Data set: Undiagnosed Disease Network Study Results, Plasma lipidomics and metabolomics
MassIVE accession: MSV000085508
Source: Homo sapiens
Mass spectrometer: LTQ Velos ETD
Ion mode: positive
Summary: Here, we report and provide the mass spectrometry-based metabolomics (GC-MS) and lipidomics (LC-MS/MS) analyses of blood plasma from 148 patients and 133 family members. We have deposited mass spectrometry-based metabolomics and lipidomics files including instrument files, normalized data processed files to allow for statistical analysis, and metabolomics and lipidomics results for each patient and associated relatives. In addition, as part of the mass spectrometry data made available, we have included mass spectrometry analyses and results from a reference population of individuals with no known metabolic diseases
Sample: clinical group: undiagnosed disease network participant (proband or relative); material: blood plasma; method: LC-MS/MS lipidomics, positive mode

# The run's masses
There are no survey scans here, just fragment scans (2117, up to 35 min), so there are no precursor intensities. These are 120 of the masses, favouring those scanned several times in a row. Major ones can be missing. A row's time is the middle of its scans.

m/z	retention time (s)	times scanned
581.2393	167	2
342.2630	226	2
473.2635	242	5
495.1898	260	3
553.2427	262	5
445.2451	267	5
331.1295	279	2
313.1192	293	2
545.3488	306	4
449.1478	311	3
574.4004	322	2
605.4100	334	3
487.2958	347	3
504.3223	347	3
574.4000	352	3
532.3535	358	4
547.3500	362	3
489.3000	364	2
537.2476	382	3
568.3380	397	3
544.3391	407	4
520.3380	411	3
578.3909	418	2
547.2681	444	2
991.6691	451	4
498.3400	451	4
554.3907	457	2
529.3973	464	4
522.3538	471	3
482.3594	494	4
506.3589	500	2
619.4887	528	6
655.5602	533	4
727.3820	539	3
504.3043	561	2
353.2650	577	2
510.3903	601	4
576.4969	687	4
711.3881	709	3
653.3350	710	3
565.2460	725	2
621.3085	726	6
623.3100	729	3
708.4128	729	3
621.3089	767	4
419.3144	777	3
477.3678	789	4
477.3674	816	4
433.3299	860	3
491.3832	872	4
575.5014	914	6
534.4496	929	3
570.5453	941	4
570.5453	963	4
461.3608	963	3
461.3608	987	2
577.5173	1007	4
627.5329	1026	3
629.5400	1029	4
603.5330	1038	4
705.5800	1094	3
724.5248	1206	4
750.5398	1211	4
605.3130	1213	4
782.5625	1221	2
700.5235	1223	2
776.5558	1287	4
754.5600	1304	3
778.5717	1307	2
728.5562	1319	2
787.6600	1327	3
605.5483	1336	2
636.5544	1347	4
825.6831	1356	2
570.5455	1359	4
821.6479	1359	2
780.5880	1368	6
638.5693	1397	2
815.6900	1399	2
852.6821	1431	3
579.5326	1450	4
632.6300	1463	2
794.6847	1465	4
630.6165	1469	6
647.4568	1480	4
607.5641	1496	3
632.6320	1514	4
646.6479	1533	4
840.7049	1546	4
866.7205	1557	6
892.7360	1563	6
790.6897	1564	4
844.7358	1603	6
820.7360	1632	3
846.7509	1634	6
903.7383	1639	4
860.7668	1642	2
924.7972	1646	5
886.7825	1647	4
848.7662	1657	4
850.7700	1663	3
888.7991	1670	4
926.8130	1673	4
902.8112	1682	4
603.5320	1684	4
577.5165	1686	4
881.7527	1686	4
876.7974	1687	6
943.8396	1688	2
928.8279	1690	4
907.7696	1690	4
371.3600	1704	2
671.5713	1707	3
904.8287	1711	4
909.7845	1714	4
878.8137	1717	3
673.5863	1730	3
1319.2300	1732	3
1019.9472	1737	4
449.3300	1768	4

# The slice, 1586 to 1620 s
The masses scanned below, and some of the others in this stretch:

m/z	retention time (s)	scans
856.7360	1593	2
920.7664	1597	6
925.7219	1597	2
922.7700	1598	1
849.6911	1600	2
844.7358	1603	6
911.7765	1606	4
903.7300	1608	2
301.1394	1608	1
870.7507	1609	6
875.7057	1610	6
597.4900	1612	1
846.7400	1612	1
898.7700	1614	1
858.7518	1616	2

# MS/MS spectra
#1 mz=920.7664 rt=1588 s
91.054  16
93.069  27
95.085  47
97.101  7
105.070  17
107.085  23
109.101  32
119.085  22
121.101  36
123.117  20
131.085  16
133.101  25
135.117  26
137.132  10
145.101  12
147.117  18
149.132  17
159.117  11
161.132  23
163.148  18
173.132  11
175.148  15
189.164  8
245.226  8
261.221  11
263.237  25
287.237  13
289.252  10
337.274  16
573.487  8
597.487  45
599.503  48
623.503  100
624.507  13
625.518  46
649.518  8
triacylglycerol; TG 56:8; C59H98O6; [M+NH4]+.
Annotated peaks:
- 91.054: C7H7+
- 93.069: C7H9+
- 95.085: C7H11+
- 97.101: C7H13+
- 105.070: C8H9+
- 107.085: C8H11+
- 109.101: C8H13+
- 119.085: C9H11+
- 121.101: C9H13+
- 123.117: C9H15+
- 131.085: C10H11+
- 133.101: C10H13+
- 135.117: C10H15+
- 137.132: C10H17+
- 145.101: C11H13+
- 147.117: C11H15+
- 149.132: C11H17+
- 159.117: C12H15+
- 161.132: C12H17+
- 163.148: C12H19+
- 173.132: C13H17+
- 175.148: C13H19+
- 189.164: C14H21+
- 245.226: C18H29+
- 261.221: C18H29O+
- 263.237: C18H31O+
- 287.237: C20H31O+
- 289.252: C20H33O+
- 337.274: C21H37O3+
- 573.487: C37H65O4+
- 597.487: C39H65O4+
- 599.503: C39H67O4+
- 623.503: C41H67O4+
- 625.518: C41H69O4+
- 649.518: C43H69O4+

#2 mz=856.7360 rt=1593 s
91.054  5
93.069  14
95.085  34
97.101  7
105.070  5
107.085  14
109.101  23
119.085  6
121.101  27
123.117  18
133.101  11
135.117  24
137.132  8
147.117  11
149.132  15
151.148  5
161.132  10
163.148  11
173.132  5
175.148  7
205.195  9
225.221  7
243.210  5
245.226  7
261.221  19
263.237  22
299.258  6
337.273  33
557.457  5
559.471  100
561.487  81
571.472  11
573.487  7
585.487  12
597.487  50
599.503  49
Level 3: TG 51:5 | C54H94O6 | [M+NH4]+.
Annotated peaks:
- 91.054: C7H7+
- 93.069: C7H9+
- 95.085: C7H11+
- 97.101: C7H13+
- 105.070: C8H9+
- 107.085: C8H11+
- 109.101: C8H13+
- 119.085: C9H11+
- 121.101: C9H13+
- 123.117: C9H15+
- 133.101: C10H13+
- 135.117: C10H15+
- 137.132: C10H17+
- 147.117: C11H15+
- 149.132: C11H17+
- 151.148: C11H19+
- 161.132: C12H17+
- 163.148: C12H19+
- 173.132: C13H17+
- 175.148: C13H19+
- 205.195: C15H25+
- 225.221: C15H29O+
- 243.210: C18H27+
- 245.226: C18H29+
- 261.221: C18H29O+
- 263.237: C18H31O+
- 299.258: C18H35O3+
- 337.273: C21H37O3+
- 557.457: C36H61O4+
- 559.471: C36H63O4+
- 561.487: C36H65O4+
- 571.472: C37H63O4+
- 573.487: C37H65O4+
- 585.487: C38H65O4+
- 597.487: C39H65O4+
- 599.503: C39H67O4+

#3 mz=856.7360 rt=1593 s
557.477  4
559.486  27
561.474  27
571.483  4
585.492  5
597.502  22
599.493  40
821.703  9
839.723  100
Ion formula C54H98NO6+; adduct and structure open. Much of the strong signal is not assigned to this ion.

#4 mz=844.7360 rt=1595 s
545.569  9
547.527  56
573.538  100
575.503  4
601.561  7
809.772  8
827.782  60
Ion formula C53H98NO6+; adduct and structure open. This scan alone may not settle the call.

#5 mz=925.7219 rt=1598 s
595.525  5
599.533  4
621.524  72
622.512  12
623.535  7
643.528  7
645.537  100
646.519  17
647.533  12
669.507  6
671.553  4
Elutes with scan 1, and together they fit one molecule, C59H98O6, as [M+NH4]+ there and [M+Na]+ here. That would make the ion C59H98NaO6+.
Annotated peaks:
- 595.525: C35H72NaO5+
- 621.524: C42H69O3+
- 623.535: C40H72NaO3+

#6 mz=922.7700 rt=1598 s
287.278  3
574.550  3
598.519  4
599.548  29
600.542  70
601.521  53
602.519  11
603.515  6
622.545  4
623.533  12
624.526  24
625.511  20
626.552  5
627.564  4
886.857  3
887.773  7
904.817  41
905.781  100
Tentative composition C59H102NO6+. The selected precursor is its M+2 isotope peak.

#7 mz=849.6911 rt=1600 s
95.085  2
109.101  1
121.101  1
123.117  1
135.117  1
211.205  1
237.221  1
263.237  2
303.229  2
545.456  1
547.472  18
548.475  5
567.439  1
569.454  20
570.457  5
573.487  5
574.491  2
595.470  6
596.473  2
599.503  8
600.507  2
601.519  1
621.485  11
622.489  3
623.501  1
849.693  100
Tentative composition C53H94NaO6+.
Annotated peaks:
- 95.085: C7H11+
- 109.101: C8H13+
- 121.101: C9H13+
- 123.117: C9H15+
- 135.117: C10H15+
- 211.205: C14H27O+
- 263.237: C18H31O+
- 303.229: C18H32NaO2+
- 545.456: C35H61O4+
- 547.472: C35H63O4+
- 573.487: C37H65O4+
- 599.503: C39H67O4+
- 621.485: C39H66NaO4+
- 849.693: C53H94NaO6+ (precursor)

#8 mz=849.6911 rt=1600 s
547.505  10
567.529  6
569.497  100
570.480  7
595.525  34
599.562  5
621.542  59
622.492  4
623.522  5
Ion formula C53H94NaO6+; adduct and structure open. Likely class: Glycerolipids. This scan alone may not settle the call.
Annotated peaks:
- 595.525: C35H72NaO5+

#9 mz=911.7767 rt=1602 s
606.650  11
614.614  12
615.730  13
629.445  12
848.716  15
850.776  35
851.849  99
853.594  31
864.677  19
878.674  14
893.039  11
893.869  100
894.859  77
Tentative composition C57H103N2O6+. Another ion of the same compound would help confirm this.

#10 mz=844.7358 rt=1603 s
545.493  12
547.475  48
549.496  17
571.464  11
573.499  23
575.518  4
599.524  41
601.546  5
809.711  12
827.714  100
Ion formula C53H98NO6+; adduct and structure open. This scan alone may not settle the call.

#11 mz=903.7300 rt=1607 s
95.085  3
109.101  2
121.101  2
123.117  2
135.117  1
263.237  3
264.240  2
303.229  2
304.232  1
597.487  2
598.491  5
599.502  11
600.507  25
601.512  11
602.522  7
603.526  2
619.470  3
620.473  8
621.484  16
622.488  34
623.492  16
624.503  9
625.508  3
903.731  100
Low-mass fragments fit 121.101 C9H13+, 109.101 C8H13+, 95.085 C7H11+. No formula scored well. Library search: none.

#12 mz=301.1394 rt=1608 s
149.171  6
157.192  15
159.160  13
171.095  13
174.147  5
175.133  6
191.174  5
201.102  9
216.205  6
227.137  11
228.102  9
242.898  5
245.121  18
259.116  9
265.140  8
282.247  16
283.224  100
Ion formula C16H22NaO4+; adduct and structure open. Another ion of the same compound would help confirm this.

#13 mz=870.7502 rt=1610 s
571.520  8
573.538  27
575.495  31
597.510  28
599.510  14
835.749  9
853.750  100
Tentative composition C55H100NO6+.
Annotated peaks:
- 597.510: C39H67NO3+•
- 853.750: C55H99NO5+•

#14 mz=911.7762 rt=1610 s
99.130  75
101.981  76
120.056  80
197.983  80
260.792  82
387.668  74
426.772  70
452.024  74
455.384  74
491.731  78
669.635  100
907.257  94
Tentative composition C57H103N2O6+. Another ion of the same compound would help confirm this.

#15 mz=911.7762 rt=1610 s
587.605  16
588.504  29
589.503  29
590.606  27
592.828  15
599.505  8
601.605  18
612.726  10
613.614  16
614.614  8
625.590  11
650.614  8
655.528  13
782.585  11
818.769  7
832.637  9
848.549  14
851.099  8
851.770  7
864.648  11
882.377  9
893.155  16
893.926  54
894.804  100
Tentative composition C57H103N2O6+. Another ion of the same compound would help confirm this.

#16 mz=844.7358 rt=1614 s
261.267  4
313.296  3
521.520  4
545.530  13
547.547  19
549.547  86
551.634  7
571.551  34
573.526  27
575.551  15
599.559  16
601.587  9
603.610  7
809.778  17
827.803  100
Ion formula C53H98NO6+; adduct and structure open. This scan alone may not settle the call.

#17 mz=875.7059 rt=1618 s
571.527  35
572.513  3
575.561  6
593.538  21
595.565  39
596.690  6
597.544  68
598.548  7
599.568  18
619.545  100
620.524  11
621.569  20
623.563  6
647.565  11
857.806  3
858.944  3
Likely formula C55H96O6 ([M+Na]+, ion C55H96NaO6+). This scan alone may not settle the call.
Annotated peaks:
- 571.527: C35H71O5+
- 595.565: C38H75O4+
- 597.544: C37H73O5+
- 619.545: C43H71O2+

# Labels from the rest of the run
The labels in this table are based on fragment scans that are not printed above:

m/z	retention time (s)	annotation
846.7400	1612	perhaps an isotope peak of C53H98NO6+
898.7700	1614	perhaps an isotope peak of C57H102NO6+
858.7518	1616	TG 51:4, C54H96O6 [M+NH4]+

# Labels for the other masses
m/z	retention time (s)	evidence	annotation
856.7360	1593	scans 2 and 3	TG 51:5, C54H94O6 [M+NH4]+
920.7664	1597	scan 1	TG 56:8, C59H98O6 [M+NH4]+
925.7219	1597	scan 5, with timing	probably [M+Na]+ of the molecule that gives 920.7664 (TG 56:8)
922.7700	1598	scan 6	perhaps an isotope peak of C59H102NO6+
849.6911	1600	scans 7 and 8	tentatively C53H94NaO6+
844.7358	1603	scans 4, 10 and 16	probably C53H98NO6+
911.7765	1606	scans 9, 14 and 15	tentatively C57H103N2O6+
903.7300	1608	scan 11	unassigned
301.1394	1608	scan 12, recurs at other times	probably C16H22NaO4+ (perhaps background, or a peak's tail)
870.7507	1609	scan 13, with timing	probably [M+NH4]+ of the molecule that gives 875.7057 (C55H96O6)
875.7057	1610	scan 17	probably C55H96O6 [M+Na]+
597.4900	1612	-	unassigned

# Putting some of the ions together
- At 1597 s, 2 masses probably come from one molecule, TG 56:8 (C59H98O6): 920.7664 [M+NH4]+ and 925.7219 [M+Na]+.
- At 1610 s, 2 masses probably come from one molecule, C55H96O6: 875.7057 [M+Na]+ and 870.7507 [M+NH4]+.